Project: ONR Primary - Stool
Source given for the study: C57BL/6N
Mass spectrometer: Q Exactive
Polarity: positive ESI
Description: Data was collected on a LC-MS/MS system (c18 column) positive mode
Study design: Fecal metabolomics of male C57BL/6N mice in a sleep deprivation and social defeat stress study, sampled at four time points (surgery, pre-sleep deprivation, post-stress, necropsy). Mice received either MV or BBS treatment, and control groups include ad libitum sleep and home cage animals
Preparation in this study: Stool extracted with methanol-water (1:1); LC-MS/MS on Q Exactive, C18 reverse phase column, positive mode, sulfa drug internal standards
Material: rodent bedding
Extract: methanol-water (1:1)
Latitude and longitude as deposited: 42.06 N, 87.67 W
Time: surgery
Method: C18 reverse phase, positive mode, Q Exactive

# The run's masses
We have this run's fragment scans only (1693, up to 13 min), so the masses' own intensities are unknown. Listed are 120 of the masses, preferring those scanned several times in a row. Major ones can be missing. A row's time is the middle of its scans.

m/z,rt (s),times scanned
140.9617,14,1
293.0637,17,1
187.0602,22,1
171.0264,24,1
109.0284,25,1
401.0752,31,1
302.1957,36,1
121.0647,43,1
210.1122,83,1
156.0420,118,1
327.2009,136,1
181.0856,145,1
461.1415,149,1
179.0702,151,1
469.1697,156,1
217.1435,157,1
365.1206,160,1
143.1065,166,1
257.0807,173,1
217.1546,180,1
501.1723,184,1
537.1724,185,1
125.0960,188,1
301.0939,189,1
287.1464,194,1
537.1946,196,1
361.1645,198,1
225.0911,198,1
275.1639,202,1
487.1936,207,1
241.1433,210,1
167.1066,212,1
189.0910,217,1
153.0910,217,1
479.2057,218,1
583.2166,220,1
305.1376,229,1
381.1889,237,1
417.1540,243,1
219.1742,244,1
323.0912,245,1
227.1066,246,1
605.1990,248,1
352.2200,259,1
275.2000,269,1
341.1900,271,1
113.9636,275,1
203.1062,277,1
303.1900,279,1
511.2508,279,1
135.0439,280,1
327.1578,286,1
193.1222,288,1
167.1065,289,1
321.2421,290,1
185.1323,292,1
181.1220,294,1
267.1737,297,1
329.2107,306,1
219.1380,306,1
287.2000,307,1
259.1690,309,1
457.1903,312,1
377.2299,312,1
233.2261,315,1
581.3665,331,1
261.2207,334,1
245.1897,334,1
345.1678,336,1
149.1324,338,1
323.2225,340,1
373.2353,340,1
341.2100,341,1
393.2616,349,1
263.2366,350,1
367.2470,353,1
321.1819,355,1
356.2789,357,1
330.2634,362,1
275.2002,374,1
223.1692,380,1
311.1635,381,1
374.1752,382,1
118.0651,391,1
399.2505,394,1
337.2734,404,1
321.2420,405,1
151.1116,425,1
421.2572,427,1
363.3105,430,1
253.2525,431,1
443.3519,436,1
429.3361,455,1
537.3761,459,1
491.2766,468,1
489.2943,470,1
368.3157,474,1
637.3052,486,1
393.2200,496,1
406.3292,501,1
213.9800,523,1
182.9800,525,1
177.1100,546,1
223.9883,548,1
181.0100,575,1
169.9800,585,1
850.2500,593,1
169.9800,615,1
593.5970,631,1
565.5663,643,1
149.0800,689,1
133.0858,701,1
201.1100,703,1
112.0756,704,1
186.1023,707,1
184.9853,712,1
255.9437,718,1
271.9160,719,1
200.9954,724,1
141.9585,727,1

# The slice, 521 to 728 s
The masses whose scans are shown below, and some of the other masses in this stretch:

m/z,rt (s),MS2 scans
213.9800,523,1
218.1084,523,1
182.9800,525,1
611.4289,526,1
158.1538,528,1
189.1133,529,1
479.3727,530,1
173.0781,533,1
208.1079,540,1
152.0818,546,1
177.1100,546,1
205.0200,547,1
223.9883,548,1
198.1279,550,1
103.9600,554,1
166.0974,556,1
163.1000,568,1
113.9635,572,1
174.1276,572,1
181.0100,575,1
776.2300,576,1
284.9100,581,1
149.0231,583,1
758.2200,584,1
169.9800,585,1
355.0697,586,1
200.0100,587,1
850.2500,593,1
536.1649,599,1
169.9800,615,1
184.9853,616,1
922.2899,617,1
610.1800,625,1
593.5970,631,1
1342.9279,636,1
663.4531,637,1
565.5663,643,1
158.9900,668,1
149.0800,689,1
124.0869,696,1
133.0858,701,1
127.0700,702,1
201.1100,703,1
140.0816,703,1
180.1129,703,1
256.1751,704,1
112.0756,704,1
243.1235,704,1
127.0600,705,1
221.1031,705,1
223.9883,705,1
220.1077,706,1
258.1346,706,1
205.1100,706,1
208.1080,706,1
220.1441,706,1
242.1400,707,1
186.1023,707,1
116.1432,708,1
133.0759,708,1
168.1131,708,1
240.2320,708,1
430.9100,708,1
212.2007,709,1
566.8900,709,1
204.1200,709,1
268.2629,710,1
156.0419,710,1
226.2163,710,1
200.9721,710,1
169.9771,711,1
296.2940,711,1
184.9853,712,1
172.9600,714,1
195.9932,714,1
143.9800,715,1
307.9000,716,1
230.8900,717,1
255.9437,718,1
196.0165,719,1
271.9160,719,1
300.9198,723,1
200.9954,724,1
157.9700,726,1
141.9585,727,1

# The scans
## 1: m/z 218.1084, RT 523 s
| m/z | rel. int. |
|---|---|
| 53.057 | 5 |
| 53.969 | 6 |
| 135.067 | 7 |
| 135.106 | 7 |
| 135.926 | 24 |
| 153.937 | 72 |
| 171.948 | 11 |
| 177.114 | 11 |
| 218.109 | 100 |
Reads as inorganic or metal-containing ion.

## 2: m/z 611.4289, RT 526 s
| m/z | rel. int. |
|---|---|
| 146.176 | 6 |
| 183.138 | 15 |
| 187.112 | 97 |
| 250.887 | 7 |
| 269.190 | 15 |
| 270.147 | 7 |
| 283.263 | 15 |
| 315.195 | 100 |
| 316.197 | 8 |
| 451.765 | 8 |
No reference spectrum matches. Candidate ion formulas, none certain: C38H59O6+, score 0.22.

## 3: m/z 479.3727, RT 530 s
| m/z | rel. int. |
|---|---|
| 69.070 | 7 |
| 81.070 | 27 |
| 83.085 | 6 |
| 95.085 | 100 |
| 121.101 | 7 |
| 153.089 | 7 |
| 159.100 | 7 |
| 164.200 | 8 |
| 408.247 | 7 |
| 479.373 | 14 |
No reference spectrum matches. Candidate ion formulas, none certain: C29H51O5+, score 0.81. The first would be C29H50O5 as [M+H]+. If C29H51O5+: peaks explained: 121.101 C9H13+, 95.085 C7H11+, 83.085 C6H11+, 81.070 C6H9+, 69.070 C5H9+.

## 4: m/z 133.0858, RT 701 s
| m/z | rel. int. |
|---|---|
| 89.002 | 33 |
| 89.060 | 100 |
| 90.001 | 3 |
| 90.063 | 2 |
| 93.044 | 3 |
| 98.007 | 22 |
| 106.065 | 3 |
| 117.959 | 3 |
Ion formula C6H13O3+; adduct and structure open. Possibly formed in the source.
Peak formulas, by exact mass:
- 89.060 = C4H9O2+ (C2H4O lost)

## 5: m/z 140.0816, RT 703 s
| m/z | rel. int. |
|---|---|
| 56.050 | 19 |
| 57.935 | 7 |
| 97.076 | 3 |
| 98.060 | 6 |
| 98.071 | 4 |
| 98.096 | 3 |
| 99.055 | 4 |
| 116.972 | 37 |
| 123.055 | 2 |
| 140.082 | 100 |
Likely formula C6H9N3O ([M+H]+, ion C6H10N3O+).

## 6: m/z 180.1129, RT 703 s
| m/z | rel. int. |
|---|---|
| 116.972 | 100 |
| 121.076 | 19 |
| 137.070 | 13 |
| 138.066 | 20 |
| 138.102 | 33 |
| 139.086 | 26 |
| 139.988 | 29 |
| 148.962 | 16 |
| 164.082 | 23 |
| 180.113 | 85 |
Likely formula C9H13N3O ([M+H]+, ion C9H14N3O+).
Peak formulas, by exact mass:
- 180.113 = C9H14N3O+ (precursor)
- 164.082 = C8H10N3O+ (CH4 lost)
- 139.086 = C7H11N2O+ (C2H3N lost)
- 138.102 = C7H12N3+ (C2H2O lost)
- 138.066 = C6H8N3O+ (C3H6 lost)
- 137.070 = C7H9N2O+ (C2H5N lost)
- 121.076 = C7H9N2+ (C2H5NO lost)

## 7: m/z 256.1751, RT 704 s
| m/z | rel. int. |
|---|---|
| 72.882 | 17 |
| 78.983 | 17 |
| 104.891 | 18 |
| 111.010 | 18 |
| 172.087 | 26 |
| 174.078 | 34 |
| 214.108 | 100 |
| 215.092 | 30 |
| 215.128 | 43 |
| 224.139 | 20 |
Ion formula probably C10H26NO6+. This ion alone may not settle the call.

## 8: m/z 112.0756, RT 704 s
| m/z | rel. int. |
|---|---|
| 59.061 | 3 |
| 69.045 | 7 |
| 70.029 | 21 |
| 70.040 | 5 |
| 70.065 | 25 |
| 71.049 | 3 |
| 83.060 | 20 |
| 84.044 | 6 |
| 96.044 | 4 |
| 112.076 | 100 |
Likely formula C6H9NO ([M+H]+, ion C6H10NO+).
Peak formulas, by exact mass:
- 112.076 = C6H10NO+ (precursor)
- 96.044 = C5H6NO+ (CH4 lost)
- 84.044 = C4H6NO+ (C2H4 lost)
- 71.049 = C4H7O+ (C2H3N lost)
- 70.065 = C4H8N+ (C2H2O lost)
- 70.029 = C3H4NO+ (C3H6 lost)

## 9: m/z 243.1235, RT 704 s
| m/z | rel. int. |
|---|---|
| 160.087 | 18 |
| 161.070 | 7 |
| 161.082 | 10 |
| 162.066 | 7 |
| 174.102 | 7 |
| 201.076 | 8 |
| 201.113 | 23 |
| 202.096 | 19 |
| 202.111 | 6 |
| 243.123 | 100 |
Ion formula probably C13H15N4O+. A better scan would help confirm this.
Peak formulas, by exact mass:
- 243.123 = C13H15N4O+ (precursor)
- 201.113 = C11H13N4+ (C2H2O lost)
- 201.076 = C10H9N4O+ (C3H6 lost)
- 174.102 = C10H12N3+ (C3H3NO lost)
- 162.066 = C8H8N3O+ (C5H7N lost)
- 161.082 = C8H9N4+ (C5H6O lost)
- 161.070 = C9H9N2O+ (C4H6N2 lost)
- 160.087 = C9H10N3+ (C4H5NO lost)

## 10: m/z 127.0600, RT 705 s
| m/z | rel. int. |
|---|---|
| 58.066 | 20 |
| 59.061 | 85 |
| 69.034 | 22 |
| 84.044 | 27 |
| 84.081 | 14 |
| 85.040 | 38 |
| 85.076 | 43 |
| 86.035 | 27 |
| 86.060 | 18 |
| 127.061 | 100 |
Ion formula C4H7N4O+; adduct and structure open.

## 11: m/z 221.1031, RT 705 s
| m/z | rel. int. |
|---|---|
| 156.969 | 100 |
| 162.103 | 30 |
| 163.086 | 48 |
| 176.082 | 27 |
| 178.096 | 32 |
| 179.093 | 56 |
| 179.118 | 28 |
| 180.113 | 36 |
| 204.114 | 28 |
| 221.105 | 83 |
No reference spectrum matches. No formula scored well. Neutral losses: C2H2O to 179.093, CH3NO to 176.082.

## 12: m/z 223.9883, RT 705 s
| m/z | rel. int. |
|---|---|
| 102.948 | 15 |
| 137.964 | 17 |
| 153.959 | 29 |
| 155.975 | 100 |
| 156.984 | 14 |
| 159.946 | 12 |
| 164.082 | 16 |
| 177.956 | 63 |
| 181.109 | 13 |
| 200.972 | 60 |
Reads as inorganic or metal-containing ion.

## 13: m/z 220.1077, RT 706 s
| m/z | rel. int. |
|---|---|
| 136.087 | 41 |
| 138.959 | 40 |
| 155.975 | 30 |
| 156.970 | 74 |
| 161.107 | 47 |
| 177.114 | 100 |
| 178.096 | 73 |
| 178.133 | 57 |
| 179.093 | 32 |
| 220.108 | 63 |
Ion formula probably C11H14N3O2+. This spectrum alone may not be enough to confirm it.

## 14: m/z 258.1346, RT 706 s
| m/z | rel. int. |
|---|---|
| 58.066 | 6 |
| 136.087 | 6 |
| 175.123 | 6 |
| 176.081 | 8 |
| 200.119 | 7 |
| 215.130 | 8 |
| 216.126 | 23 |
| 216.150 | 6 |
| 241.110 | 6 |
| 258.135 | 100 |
Level 4: C13H15N5O | [M+H]+.
Peak formulas, by exact mass:
- 258.135 = C13H16N5O+ (precursor)
- 215.130 = C12H15N4+ (HNCO lost)
- 200.119 = C12H14N3+ (CH2N2O lost)
- 176.081 = C9H10N3O+ (C4H6N2 lost)
- 175.123 = C11H15N2+ (C2HN3O lost)
- 136.087 = C7H10N3+ (C6H6N2O lost)
- 58.066 = C3H8N+

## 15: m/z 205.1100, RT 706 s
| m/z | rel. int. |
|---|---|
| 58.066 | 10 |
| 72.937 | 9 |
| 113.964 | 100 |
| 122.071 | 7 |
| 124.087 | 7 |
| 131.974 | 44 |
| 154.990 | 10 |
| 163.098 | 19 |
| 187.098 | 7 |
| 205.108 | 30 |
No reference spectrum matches. No formula scored well. Small ions: 163.098 C8H11N4+, 124.087 C6H10N3+, 122.071 C6H8N3+, 58.066 C3H8N+.

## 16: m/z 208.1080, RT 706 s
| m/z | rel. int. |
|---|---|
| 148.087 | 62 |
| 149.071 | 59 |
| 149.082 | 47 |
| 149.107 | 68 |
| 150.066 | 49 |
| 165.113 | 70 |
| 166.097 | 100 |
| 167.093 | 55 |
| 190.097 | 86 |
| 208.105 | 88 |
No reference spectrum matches. No formula scored well. Neutral losses: H2O to 190.097, C2H2O to 166.097, C2H4O2 to 148.087. Small ions: 167.093 C7H11N4O+, 166.097 C8H12N3O+, 149.107 C9H13N2+, 149.082 C7H9N4+, 148.087 C8H10N3+.

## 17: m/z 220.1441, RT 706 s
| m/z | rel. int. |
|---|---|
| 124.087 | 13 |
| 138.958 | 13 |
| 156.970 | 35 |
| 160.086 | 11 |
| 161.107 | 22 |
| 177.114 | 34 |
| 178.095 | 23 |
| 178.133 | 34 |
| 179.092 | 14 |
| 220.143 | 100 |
Ion formula probably C12H18N3O+. A better scan would help confirm this.
Peak formulas, by exact mass:
- 220.143 = C12H18N3O+ (precursor)
- 178.133 = C10H16N3+ (C2H2O lost)
- 161.107 = C10H13N2+ (C2H5NO lost)
- 160.086 = C9H10N3+ (C3H8O lost)
- 124.087 = C6H10N3+ (C6H8O lost)

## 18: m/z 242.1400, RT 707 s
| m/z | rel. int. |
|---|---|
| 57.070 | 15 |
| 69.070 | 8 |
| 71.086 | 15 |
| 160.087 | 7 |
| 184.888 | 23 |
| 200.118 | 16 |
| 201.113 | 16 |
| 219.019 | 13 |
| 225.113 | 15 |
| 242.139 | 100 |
Ion formula probably C13H16N5+. This ion alone may not settle the call.
Peak formulas, by exact mass:
- 242.139 = C13H16N5+ (precursor)
- 225.113 = C13H13N4+ (NH3 lost)
- 201.113 = C11H13N4+ (C2H3N lost)
- 200.118 = C12H14N3+ (CH2N2 lost)
- 160.087 = C9H10N3+ (C4H6N2 lost)
- 71.086 = C5H11+ (C8H5N5 lost)
- 69.070 = C5H9+ (C8H7N5 lost)
- 57.070 = C4H9+ (C9H7N5 lost)

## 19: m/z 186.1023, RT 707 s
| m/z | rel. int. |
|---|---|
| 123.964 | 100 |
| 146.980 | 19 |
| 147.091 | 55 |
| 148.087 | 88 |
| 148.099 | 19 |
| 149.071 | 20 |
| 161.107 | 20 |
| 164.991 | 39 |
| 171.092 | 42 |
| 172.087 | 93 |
Ion formula probably C11H12N3+. This ion alone may not settle the call.
Peak formulas, by exact mass:
- 172.087 = C10H10N3+ (CH2 lost)
- 148.087 = C8H10N3+ (C3H2 lost)
- 147.091 = C9H11N2+ (C2HN lost)

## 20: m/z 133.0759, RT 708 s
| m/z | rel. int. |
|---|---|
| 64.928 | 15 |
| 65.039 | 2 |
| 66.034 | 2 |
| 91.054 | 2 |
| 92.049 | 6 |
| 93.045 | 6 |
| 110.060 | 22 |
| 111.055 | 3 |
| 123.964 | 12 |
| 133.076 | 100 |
Ion formula C8H9N2+; adduct and structure open. Possibly formed in the source.

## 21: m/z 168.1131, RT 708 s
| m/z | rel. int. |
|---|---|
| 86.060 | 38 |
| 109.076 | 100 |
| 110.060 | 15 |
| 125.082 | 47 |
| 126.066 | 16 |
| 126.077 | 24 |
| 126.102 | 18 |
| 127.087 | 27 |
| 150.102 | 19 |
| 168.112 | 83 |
Likely formula C8H13N3O ([M+H]+, ion C8H14N3O+).
Peak formulas, by exact mass:
- 168.112 = C8H14N3O+ (precursor)
- 150.102 = C8H12N3+ (H2O lost)
- 127.087 = C6H11N2O+ (C2H3N lost)
- 126.102 = C6H12N3+ (C2H2O lost)
- 126.066 = C5H8N3O+ (C3H6 lost)
- 110.060 = C6H8NO+ (C2H6N2 lost)
- 109.076 = C6H9N2+ (C2H5NO lost)
- 86.060 = C4H8NO+ (C4H6N2 lost)

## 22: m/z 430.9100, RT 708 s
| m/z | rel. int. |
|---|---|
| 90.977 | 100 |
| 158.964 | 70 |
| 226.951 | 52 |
Reads as salt cluster ion.

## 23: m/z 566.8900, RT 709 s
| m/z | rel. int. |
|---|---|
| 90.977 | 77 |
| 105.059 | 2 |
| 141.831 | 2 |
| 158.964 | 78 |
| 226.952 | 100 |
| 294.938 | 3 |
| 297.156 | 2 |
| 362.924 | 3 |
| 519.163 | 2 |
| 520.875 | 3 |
Reads as salt cluster ion.

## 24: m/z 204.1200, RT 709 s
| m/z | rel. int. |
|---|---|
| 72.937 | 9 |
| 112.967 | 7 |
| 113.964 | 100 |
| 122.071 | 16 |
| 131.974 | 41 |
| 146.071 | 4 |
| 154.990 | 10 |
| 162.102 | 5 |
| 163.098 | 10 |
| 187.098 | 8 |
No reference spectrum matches. No formula scored well. Small ions: 122.071 C6H8N3+.

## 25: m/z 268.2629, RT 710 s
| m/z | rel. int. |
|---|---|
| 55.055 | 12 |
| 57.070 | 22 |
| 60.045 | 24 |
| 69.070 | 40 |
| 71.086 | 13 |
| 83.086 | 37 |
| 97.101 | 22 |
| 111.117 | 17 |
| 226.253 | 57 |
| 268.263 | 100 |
Ion formula probably C17H34NO+.
Peak formulas, by exact mass:
- 268.263 = C17H34NO+ (precursor)
- 226.253 = C15H32N+ (C2H2O lost)
- 111.117 = C8H15+ (C9H19NO lost)
- 97.101 = C7H13+ (C10H21NO lost)
- 83.086 = C6H11+ (C11H23NO lost)
- 71.086 = C5H11+ (C12H23NO lost)
- 69.070 = C5H9+ (C12H25NO lost)
- 60.045 = C2H6NO+
- 57.070 = C4H9+
- 55.055 = C4H7+

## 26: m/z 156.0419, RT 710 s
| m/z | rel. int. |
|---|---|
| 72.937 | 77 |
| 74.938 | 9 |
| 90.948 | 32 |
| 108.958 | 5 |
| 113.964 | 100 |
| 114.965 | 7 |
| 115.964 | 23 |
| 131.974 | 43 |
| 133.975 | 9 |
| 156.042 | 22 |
Reads as inorganic or metal-containing ion. A better scan would help confirm this.

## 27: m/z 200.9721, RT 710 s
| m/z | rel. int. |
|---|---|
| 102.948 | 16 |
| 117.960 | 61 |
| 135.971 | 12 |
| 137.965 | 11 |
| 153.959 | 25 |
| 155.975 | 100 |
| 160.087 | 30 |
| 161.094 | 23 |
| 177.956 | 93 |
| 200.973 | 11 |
Reads as inorganic or metal-containing ion.

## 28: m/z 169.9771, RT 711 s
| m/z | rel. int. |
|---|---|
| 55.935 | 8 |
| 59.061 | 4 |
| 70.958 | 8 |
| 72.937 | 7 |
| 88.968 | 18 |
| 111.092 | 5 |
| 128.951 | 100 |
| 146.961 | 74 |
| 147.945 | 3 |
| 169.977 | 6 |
Reads as inorganic or metal-containing ion.

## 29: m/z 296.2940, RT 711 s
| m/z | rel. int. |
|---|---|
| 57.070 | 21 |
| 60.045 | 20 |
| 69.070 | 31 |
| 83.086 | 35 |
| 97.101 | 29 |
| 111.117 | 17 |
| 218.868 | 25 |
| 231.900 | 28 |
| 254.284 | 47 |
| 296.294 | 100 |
Ion formula C19H38NO+; adduct and structure open. A better scan would help confirm this.
Peak formulas, by exact mass:
- 296.294 = C19H38NO+ (precursor)
- 254.284 = C17H36N+ (C2H2O lost)
- 111.117 = C8H15+ (C11H23NO lost)
- 97.101 = C7H13+ (C12H25NO lost)
- 83.086 = C6H11+
- 69.070 = C5H9+
- 60.045 = C2H6NO+
- 57.070 = C4H9+

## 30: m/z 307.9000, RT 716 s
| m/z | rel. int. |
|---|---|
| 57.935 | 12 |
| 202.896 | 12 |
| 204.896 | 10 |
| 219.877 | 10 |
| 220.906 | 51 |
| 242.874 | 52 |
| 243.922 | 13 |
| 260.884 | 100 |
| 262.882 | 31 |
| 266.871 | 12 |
Reads as inorganic or metal-containing ion.

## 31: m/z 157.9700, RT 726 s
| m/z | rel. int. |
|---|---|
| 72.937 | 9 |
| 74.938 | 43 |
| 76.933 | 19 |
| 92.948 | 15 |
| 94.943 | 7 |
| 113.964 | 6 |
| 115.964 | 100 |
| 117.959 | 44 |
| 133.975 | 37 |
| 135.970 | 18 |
Reads as inorganic or metal-containing ion.

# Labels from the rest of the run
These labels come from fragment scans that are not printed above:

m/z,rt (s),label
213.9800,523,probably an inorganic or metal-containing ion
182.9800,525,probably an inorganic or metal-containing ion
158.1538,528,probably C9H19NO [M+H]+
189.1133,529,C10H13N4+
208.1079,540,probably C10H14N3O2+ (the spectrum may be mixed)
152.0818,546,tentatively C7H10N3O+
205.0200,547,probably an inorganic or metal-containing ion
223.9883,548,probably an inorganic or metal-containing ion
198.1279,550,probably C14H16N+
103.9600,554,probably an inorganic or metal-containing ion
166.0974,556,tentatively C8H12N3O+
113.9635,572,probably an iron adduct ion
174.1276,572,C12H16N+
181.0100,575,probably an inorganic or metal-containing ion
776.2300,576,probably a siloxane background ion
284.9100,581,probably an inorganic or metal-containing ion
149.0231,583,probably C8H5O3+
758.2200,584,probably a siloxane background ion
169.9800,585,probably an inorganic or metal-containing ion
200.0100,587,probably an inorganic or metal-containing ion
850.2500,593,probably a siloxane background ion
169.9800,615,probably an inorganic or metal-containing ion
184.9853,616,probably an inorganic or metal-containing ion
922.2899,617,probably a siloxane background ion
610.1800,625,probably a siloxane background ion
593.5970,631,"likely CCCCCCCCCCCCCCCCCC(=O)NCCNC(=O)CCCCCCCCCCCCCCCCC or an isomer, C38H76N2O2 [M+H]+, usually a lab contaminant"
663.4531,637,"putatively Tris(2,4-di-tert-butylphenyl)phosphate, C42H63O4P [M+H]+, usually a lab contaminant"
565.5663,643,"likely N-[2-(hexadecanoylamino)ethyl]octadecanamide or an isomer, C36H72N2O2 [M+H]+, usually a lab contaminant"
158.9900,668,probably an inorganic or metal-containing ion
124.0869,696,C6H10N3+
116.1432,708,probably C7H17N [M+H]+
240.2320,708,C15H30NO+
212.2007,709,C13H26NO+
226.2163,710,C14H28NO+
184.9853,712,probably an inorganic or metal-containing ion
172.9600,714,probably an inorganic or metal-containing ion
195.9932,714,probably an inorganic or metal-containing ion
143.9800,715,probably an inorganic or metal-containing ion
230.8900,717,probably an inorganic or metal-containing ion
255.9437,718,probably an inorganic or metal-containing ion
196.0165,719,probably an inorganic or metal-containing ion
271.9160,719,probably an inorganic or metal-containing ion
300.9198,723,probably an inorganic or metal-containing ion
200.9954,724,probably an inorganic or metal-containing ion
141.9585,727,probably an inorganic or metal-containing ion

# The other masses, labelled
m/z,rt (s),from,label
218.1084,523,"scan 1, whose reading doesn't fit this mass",unassigned
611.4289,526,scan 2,unassigned
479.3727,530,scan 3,unassigned
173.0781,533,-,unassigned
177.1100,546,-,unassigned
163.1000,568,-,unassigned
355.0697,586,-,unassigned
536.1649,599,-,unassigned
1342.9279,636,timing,"probably [2M+NH4]+ of the molecule that gives 663.4531 (putatively Tris(2,4-di-tert-butylphenyl)phosphate), usually a lab contaminant"
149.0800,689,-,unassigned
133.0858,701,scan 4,C6H13O3+
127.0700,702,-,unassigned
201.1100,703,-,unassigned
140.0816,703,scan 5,probably C6H9N3O [M+H]+
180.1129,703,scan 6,probably C9H13N3O [M+H]+
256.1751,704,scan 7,tentatively C10H26NO6+
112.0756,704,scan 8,probably C6H9NO [M+H]+
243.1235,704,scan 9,tentatively C13H15N4O+
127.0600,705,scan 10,probably C4H7N4O+
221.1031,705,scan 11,unassigned
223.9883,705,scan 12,probably an inorganic or metal-containing ion
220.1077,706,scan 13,tentatively C11H14N3O2+
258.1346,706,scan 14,probably C13H15N5O [M+H]+
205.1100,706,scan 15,unassigned
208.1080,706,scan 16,unassigned
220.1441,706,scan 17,tentatively C12H18N3O+
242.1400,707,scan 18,tentatively C13H16N5+
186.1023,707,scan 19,tentatively C11H12N3+
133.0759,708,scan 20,probably C8H9N2+
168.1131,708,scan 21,probably C8H13N3O [M+H]+
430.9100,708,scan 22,probably a salt cluster ion
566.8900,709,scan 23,probably a salt cluster ion
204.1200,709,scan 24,unassigned
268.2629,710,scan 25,tentatively C17H34NO+
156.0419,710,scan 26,probably an inorganic or metal-containing ion
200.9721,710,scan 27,probably an inorganic or metal-containing ion
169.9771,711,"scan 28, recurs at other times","probably an inorganic or metal-containing ion (perhaps background, or a peak's tail)"
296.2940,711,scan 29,probably C19H38NO+
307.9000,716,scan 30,probably an inorganic or metal-containing ion
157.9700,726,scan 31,probably an inorganic or metal-containing ion

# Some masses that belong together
- At 637 s, 2 masses probably come from one molecule, putatively Tris(2,4-di-tert-butylphenyl)phosphate (C42H63O4P), usually a lab contaminant: 663.4531 [M+H]+ and 1342.9279 [2M+NH4]+.